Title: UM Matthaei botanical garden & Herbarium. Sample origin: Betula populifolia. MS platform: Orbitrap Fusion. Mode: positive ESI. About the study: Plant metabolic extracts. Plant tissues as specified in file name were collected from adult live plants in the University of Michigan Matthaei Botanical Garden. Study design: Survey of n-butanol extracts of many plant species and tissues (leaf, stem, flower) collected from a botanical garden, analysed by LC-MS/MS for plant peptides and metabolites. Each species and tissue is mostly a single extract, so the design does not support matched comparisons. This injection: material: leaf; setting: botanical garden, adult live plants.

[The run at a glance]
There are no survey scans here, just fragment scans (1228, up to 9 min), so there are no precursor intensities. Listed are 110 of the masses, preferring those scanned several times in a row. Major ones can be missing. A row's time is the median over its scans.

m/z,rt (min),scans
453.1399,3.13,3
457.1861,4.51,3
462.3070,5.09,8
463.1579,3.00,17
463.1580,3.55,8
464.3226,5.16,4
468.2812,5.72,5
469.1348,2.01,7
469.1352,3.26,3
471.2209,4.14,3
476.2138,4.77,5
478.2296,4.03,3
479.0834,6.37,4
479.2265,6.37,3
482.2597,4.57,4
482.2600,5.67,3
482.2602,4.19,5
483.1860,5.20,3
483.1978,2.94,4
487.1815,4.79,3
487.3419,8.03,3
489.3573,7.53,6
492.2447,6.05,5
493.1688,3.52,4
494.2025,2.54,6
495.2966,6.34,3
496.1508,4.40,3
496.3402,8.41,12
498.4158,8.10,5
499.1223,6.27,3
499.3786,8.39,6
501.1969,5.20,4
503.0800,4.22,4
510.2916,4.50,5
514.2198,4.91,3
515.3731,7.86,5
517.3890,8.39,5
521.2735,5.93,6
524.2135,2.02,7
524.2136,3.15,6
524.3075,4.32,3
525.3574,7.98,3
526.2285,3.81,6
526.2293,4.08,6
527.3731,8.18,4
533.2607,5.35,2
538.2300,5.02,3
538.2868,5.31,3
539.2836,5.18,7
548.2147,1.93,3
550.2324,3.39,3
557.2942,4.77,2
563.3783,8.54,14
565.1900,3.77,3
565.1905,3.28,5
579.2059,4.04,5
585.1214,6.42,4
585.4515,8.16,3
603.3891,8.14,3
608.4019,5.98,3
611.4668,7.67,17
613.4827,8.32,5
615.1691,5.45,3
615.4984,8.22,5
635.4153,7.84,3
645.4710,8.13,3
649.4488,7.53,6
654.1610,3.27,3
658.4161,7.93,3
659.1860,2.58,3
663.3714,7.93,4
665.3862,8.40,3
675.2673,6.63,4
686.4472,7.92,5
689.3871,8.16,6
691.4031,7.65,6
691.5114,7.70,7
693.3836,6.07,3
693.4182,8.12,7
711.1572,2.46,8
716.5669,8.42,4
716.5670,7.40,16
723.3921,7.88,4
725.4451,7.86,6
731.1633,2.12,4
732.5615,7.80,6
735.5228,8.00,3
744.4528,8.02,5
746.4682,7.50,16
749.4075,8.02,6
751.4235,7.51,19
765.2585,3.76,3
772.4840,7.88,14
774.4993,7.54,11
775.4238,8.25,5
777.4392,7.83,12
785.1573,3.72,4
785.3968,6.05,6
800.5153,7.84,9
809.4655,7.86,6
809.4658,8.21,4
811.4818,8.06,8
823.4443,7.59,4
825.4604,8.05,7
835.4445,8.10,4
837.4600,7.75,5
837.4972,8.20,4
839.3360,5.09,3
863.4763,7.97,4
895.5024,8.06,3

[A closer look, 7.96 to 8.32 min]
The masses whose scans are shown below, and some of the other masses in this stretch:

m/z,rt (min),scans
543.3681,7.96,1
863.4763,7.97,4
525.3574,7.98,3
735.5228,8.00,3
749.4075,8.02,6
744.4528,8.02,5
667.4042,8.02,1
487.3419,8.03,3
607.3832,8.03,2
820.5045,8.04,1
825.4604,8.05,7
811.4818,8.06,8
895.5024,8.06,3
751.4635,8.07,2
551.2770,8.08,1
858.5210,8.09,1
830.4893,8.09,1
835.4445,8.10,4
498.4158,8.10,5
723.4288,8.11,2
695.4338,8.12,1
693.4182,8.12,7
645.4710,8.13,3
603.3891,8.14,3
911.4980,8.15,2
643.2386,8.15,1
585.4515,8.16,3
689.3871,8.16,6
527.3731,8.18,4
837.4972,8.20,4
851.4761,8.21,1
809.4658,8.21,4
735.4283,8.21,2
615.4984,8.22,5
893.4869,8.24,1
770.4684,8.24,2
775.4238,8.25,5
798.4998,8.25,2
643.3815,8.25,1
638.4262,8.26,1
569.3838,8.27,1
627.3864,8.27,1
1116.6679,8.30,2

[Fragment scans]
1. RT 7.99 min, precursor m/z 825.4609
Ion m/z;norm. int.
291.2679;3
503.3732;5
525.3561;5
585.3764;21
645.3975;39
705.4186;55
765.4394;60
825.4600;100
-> Best ion formula, uncertain: C41H70NaO15+.
Peaks: m/z 525.3561 C31H50NaO5+; m/z 585.3764 C33H54NaO7+; m/z 645.3975 C35H58NaO9+; m/z 705.4186 C37H62NaO11+; m/z 765.4394 C39H66NaO13+; m/z 825.4600 C41H70NaO15+ (precursor)

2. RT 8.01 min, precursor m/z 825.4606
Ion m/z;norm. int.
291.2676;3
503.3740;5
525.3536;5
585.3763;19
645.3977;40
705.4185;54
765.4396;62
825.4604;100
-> Best ion formula, uncertain: C41H70NaO15+.
Peaks: m/z 525.3536 C31H50NaO5+; m/z 585.3763 C33H54NaO7+; m/z 645.3977 C35H58NaO9+; m/z 705.4185 C37H62NaO11+; m/z 765.4396 C39H66NaO13+; m/z 825.4604 C41H70NaO15+ (precursor)

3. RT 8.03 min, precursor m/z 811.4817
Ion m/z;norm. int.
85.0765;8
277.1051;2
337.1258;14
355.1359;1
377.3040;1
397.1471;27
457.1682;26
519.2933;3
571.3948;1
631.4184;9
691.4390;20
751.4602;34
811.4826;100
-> Likely formula C41H72O14 ([M+Na]+, ion C41H72NaO14+).
Peaks: m/z 277.1051 C13H18NaO5+; m/z 337.1258 C15H22NaO7+; m/z 355.1359 C15H24NaO8+; m/z 397.1471 C17H26NaO9+; m/z 457.1682 C19H30NaO11+; m/z 519.2933 C27H44NaO8+; m/z 631.4184 C35H60NaO8+; m/z 691.4390 C37H64NaO10+; m/z 751.4602 C39H68NaO12+; m/z 811.4826 C41H72NaO14+ (precursor)

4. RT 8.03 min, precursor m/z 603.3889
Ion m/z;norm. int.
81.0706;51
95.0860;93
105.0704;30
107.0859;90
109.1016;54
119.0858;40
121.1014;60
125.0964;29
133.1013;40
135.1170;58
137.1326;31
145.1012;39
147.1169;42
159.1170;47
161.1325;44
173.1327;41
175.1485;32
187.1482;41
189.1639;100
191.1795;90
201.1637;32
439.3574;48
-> Ion formula C35H55O8+; adduct and structure open.
Peaks: m/z 81.0706 C6H9+; m/z 95.0860 C7H11+; m/z 105.0704 C8H9+; m/z 107.0859 C8H11+; m/z 109.1016 C8H13+; m/z 119.0858 C9H11+; m/z 121.1014 C9H13+; m/z 125.0964 C8H13O+; m/z 133.1013 C10H13+; m/z 135.1170 C10H15+; m/z 137.1326 C10H17+; m/z 145.1012 C11H13+; m/z 147.1169 C11H15+; m/z 159.1170 C12H15+; m/z 161.1325 C12H17+; m/z 173.1327 C13H17+; m/z 175.1485 C13H19+; m/z 187.1482 C14H19+; m/z 189.1639 C14H21+; m/z 191.1795 C14H23+; m/z 201.1637 C15H21+; m/z 439.3574 C30H47O2+

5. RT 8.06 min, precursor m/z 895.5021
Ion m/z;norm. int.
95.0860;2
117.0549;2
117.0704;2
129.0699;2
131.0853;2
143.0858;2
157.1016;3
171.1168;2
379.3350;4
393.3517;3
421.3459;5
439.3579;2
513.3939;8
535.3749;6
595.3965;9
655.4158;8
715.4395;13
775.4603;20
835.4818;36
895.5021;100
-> Neutral losses: C2H4O2 to 835.4818, C6H12O6 to 715.4395. Fragments with one fitting formula: 171.1168 C13H15+, 157.1016 C12H13+, 143.0858 C11H11+, 131.0853 C10H11+, 129.0699 C10H9+, 117.0704 C9H9+, 117.0549 C5H9O3+.

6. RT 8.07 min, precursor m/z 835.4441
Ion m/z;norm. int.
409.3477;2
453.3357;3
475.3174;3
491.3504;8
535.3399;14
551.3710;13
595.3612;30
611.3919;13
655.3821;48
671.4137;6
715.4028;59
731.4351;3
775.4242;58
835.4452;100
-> Likely formula C42H68O15 ([M+Na]+, ion C42H68NaO15+).
Peaks: m/z 409.3477 C29H45O+; m/z 475.3174 C30H44NaO3+; m/z 491.3504 C31H48NaO3+; m/z 535.3399 C32H48NaO5+; m/z 551.3710 C33H52NaO5+; m/z 595.3612 C34H52NaO7+; m/z 611.3919 C35H56NaO7+; m/z 655.3821 C36H56NaO9+; m/z 715.4028 C38H60NaO11+; m/z 775.4242 C40H64NaO13+; m/z 835.4452 C42H68NaO15+ (precursor)

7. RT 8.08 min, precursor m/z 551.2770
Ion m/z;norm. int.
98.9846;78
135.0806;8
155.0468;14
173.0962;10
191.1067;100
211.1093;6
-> Likely formula C29H43O8P ([M+H]+, ion C29H44O8P+).
Peaks: m/z 98.9846 H4O4P+; m/z 135.0806 C9H11O+; m/z 155.0468 C4H12O4P+; m/z 173.0962 C12H13O+; m/z 191.1067 C12H15O2+; m/z 211.1093 C8H20O4P+
Candidates for C29H43O8P [M+H]+, with the chance of each: CCCCOP(=O)(OCCCC)OCC(O)COc1ccc(C(C)(C)c2ccc(OCC3CO3)cc2)cc1 (in silico) 0.20; other 0.80

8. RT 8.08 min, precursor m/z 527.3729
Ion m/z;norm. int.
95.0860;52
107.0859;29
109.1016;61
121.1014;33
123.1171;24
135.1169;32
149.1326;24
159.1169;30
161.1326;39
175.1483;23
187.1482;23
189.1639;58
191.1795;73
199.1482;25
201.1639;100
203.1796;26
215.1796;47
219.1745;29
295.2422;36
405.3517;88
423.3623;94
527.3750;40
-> Ion formula C33H51O5+; adduct and structure open.
Peaks: m/z 95.0860 C7H11+; m/z 107.0859 C8H11+; m/z 109.1016 C8H13+; m/z 121.1014 C9H13+; m/z 123.1171 C9H15+; m/z 135.1169 C10H15+; m/z 149.1326 C11H17+; m/z 159.1169 C12H15+; m/z 161.1326 C12H17+; m/z 175.1483 C13H19+; m/z 187.1482 C14H19+; m/z 189.1639 C14H21+; m/z 191.1795 C14H23+; m/z 199.1482 C15H19+; m/z 201.1639 C15H21+; m/z 203.1796 C15H23+; m/z 215.1796 C16H23+; m/z 219.1745 C15H23O+; m/z 295.2422 C22H31+; m/z 405.3517 C30H45+; m/z 423.3623 C30H47O+; m/z 527.3750 C33H51O5+ (precursor)

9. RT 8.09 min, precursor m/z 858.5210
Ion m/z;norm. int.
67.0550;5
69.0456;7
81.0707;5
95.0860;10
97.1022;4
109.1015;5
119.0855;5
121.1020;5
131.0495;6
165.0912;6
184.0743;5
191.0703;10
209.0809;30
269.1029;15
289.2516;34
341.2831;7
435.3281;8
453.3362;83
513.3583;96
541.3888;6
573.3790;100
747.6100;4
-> Best ion formula, uncertain: C44H76NO15+.
Peaks: m/z 67.0550 C5H7+; m/z 81.0707 C6H9+; m/z 95.0860 C7H11+; m/z 97.1022 C7H13+; m/z 109.1015 C8H13+; m/z 119.0855 C9H11+; m/z 121.1020 C9H13+; m/z 131.0495 C9H7O+; m/z 165.0912 C10H13O2+; m/z 191.0703 C11H11O3+; m/z 209.0809 C11H13O4+; m/z 269.1029 C13H17O6+; m/z 341.2831 C24H37O+; m/z 435.3281 C30H43O2+; m/z 453.3362 C30H45O3+; m/z 513.3583 C32H49O5+; m/z 541.3888 C34H53O5+; m/z 573.3790 C34H53O7+

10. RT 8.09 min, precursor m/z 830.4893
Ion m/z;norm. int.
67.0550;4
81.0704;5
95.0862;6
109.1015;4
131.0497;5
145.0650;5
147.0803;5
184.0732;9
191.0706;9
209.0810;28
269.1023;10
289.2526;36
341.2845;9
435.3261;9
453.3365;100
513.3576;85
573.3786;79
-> Elutes with scan 6, and together they fit one molecule, C42H68O15, as [M+Na]+ there and [M+NH4]+ here. The ion is then C42H72NO15+.
Peaks: m/z 67.0550 C5H7+; m/z 81.0704 C6H9+; m/z 95.0862 C7H11+; m/z 109.1015 C8H13+; m/z 131.0497 C9H7O+; m/z 145.0650 C10H9O+; m/z 147.0803 C10H11O+; m/z 191.0706 C11H11O3+; m/z 209.0810 C11H13O4+; m/z 269.1023 C13H17O6+; m/z 289.2526 C20H33O+; m/z 341.2845 C24H37O+; m/z 435.3261 C30H43O2+; m/z 453.3365 C30H45O3+; m/z 513.3576 C32H49O5+; m/z 573.3786 C34H53O7+

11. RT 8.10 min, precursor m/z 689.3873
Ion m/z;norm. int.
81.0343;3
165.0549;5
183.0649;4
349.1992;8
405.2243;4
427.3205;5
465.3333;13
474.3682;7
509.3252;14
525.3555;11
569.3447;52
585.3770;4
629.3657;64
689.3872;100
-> Likely formula C36H58O11 ([M+Na]+, ion C36H58NaO11+).
Peaks: m/z 81.0343 C5H5O+; m/z 165.0549 C9H9O3+; m/z 183.0649 C9H11O4+; m/z 349.1992 C18H30NaO5+; m/z 405.2243 C21H34NaO6+; m/z 465.3333 C29H46NaO3+; m/z 509.3252 C30H46NaO5+; m/z 525.3555 C31H50NaO5+; m/z 569.3447 C32H50NaO7+; m/z 629.3657 C34H54NaO9+; m/z 689.3872 C36H58NaO11+ (precursor)

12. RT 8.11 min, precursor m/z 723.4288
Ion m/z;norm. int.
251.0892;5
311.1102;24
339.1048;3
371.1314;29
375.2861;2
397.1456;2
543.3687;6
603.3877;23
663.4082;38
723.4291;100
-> Likely formula C37H64O12 ([M+Na]+, ion C37H64NaO12+).
Peaks: m/z 251.0892 C11H16NaO5+; m/z 311.1102 C13H20NaO7+; m/z 339.1048 C14H20NaO8+; m/z 371.1314 C15H24NaO9+; m/z 375.2861 C22H40NaO3+; m/z 543.3687 C31H52NaO6+; m/z 663.4082 C35H60NaO10+; m/z 723.4291 C37H64NaO12+ (precursor)

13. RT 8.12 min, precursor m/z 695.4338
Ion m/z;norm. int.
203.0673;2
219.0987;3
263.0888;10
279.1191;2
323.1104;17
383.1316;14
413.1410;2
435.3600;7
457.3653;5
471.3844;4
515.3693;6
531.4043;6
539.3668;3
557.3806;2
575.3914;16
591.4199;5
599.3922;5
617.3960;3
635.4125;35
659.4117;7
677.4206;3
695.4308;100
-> Neutral losses: 2 H2O to 659.4117, C2H4O2 to 635.4125, C6H12O6 to 515.3693.

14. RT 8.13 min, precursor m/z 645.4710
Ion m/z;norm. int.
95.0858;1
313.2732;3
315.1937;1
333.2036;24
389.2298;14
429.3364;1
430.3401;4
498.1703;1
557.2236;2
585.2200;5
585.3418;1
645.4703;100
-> Best ion formula, uncertain: C37H66NaO7+.
Peaks: m/z 95.0858 C7H11+; m/z 313.2732 C19H37O3+; m/z 315.1937 C18H28NaO3+; m/z 333.2036 C18H30NaO4+; m/z 389.2298 C21H34NaO5+; m/z 645.4703 C37H66NaO7+ (precursor)

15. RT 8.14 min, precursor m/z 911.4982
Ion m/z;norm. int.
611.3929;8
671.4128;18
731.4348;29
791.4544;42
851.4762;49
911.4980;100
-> Best ion formula, uncertain: C45H76NaO17+.
Peaks: m/z 611.3929 C35H56NaO7+; m/z 671.4128 C37H60NaO9+; m/z 731.4348 C39H64NaO11+; m/z 791.4544 C41H68NaO13+; m/z 851.4762 C43H72NaO15+; m/z 911.4980 C45H76NaO17+ (precursor)

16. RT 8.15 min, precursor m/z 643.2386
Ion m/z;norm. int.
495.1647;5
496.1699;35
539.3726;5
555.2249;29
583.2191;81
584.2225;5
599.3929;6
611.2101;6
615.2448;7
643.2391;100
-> Likely formula C34H34N4O9 ([M+H]+, ion C34H35N4O9+).
Peaks: m/z 555.2249 C31H31N4O6+; m/z 583.2191 C32H31N4O7+; m/z 615.2448 C33H35N4O8+; m/z 643.2391 C34H35N4O9+ (precursor)

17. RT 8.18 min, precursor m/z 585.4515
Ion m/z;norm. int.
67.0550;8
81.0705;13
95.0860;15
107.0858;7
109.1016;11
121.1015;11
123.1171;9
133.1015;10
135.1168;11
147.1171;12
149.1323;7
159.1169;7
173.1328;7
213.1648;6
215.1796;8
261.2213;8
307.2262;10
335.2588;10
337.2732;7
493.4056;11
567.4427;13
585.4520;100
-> Ion formula C37H61O5+; adduct and structure open.
Peaks: m/z 67.0550 C5H7+; m/z 81.0705 C6H9+; m/z 95.0860 C7H11+; m/z 107.0858 C8H11+; m/z 109.1016 C8H13+; m/z 121.1015 C9H13+; m/z 123.1171 C9H15+; m/z 133.1015 C10H13+; m/z 135.1168 C10H15+; m/z 147.1171 C11H15+; m/z 149.1323 C11H17+; m/z 159.1169 C12H15+; m/z 173.1328 C13H17+; m/z 213.1648 C16H21+; m/z 215.1796 C16H23+; m/z 261.2213 C18H29O+; m/z 307.2262 C19H31O3+; m/z 335.2588 C21H35O3+; m/z 337.2732 C21H37O3+; m/z 493.4056 C34H53O2+; m/z 567.4427 C37H59O4+; m/z 585.4520 C37H61O5+ (precursor)

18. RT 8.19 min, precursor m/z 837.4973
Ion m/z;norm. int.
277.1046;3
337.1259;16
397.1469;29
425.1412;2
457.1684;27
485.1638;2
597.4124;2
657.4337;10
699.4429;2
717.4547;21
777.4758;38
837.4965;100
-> Likely formula C43H74O14 ([M+Na]+, ion C43H74NaO14+).
Peaks: m/z 277.1046 C13H18NaO5+; m/z 337.1259 C15H22NaO7+; m/z 397.1469 C17H26NaO9+; m/z 457.1684 C19H30NaO11+; m/z 485.1638 C20H30NaO12+; m/z 597.4124 C35H58NaO6+; m/z 657.4337 C37H62NaO8+; m/z 699.4429 C39H64NaO9+; m/z 717.4547 C39H66NaO10+; m/z 777.4758 C41H70NaO12+; m/z 837.4965 C43H74NaO14+ (precursor)

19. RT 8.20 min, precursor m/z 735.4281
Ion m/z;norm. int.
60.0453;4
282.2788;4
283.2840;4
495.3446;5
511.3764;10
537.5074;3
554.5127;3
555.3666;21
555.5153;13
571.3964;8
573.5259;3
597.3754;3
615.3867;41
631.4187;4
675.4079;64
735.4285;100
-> Likely formula C38H64O12 ([M+Na]+, ion C38H64NaO12+).
Peaks: m/z 495.3446 C30H48NaO4+; m/z 511.3764 C31H52NaO4+; m/z 555.3666 C32H52NaO6+; m/z 571.3964 C33H56NaO6+; m/z 597.3754 C34H54NaO7+; m/z 615.3867 C34H56NaO8+; m/z 675.4079 C36H60NaO10+; m/z 735.4285 C38H64NaO12+ (precursor)

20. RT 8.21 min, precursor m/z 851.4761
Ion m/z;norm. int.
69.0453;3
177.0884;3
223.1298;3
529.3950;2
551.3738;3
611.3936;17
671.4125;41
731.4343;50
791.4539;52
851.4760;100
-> Likely formula C43H72O15 ([M+Na]+, ion C43H72NaO15+).
Peaks: m/z 177.0884 C9H14NaO2+; m/z 551.3738 C33H52NaO5+; m/z 611.3936 C35H56NaO7+; m/z 671.4125 C37H60NaO9+; m/z 791.4539 C41H68NaO13+; m/z 851.4760 C43H72NaO15+ (precursor)

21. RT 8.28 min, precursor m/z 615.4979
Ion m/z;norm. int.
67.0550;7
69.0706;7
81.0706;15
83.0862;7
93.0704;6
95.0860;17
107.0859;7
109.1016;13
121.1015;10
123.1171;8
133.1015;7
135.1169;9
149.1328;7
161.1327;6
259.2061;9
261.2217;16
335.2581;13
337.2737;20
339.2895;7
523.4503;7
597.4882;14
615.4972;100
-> Ion formula C39H67O5+; adduct and structure open. Class: Glycerolipids.
Peaks: m/z 67.0550 C5H7+; m/z 69.0706 C5H9+; m/z 81.0706 C6H9+; m/z 83.0862 C6H11+; m/z 93.0704 C7H9+; m/z 95.0860 C7H11+; m/z 107.0859 C8H11+; m/z 109.1016 C8H13+; m/z 121.1015 C9H13+; m/z 123.1171 C9H15+; m/z 133.1015 C10H13+; m/z 135.1169 C10H15+; m/z 149.1328 C11H17+; m/z 161.1327 C12H17+; m/z 259.2061 C18H27O+; m/z 261.2217 C18H29O+; m/z 335.2581 C21H35O3+; m/z 337.2737 C21H37O3+; m/z 339.2895 C21H39O3+; m/z 523.4503 C36H59O2+; m/z 597.4882 C39H65O4+; m/z 615.4972 C39H67O5+ (precursor)

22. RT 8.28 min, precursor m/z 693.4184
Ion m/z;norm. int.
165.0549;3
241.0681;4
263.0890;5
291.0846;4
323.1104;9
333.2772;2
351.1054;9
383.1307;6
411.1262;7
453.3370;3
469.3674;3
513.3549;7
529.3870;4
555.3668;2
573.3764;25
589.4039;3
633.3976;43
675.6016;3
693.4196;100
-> Likely formula C36H62O11 ([M+Na]+, ion C36H62NaO11+).
Peaks: m/z 165.0549 C9H9O3+; m/z 241.0681 C9H14NaO6+; m/z 263.0890 C12H16NaO5+; m/z 291.0846 C13H16NaO6+; m/z 323.1104 C14H20NaO7+; m/z 333.2772 C20H38NaO2+; m/z 351.1054 C15H20NaO8+; m/z 383.1307 C16H24NaO9+; m/z 411.1262 C17H24NaO10+; m/z 453.3370 C28H46NaO3+; m/z 513.3549 C30H50NaO5+; m/z 529.3870 C31H54NaO5+; m/z 573.3764 C32H54NaO7+; m/z 633.3976 C34H58NaO9+; m/z 693.4196 C36H62NaO11+ (precursor)

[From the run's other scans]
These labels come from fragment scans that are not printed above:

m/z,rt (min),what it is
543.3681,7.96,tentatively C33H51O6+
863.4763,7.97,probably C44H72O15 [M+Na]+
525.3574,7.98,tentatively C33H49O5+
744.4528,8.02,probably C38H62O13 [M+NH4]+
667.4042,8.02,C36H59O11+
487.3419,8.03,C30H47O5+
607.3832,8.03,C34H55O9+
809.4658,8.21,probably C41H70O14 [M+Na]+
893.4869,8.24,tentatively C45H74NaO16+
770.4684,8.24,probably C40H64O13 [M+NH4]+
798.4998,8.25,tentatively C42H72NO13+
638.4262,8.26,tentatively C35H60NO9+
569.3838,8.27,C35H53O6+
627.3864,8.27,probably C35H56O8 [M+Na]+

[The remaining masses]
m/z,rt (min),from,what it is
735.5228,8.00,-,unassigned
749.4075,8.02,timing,probably [M+Na]+ of the molecule that gives 744.4528 (C38H62O13)
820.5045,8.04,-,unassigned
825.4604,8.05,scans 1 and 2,tentatively C41H70NaO15+
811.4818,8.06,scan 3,probably C41H72O14 [M+Na]+
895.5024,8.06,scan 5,unassigned
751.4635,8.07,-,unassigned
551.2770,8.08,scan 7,probably C29H43O8P [M+H]+
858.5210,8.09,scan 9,tentatively C44H76NO15+
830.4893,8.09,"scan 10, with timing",probably [M+NH4]+ of the molecule that gives 835.4445 (C42H68O15)
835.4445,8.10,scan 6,probably C42H68O15 [M+Na]+
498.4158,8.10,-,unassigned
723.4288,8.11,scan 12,probably C37H64O12 [M+Na]+
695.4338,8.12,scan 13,unassigned
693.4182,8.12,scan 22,probably C36H62O11 [M+Na]+
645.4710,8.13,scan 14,tentatively C37H66NaO7+
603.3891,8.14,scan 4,C35H55O8+
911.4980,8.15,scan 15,tentatively C45H76NaO17+
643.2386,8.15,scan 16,probably C34H34N4O9 [M+H]+
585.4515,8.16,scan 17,C37H61O5+
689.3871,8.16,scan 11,probably C36H58O11 [M+Na]+
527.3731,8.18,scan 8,C33H51O5+
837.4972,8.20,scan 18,probably C43H74O14 [M+Na]+
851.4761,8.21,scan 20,probably C43H72O15 [M+Na]+
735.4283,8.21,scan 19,probably C38H64O12 [M+Na]+
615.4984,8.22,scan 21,C39H67O5+
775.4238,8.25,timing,probably [M+Na]+ of the molecule that gives 770.4684 (C40H64O13)
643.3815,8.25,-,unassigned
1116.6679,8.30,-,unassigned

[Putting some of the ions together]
- At 8.02 min, 2 masses probably come from one molecule, C38H62O13: 744.4528 [M+NH4]+ and 749.4075 [M+Na]+.
- At 8.10 min, 2 masses probably come from one molecule, C42H68O15: 835.4445 [M+Na]+ and 830.4893 [M+NH4]+.
- At 8.24 min, 2 masses probably come from one molecule, C40H64O13: 770.4684 [M+NH4]+ and 775.4238 [M+Na]+.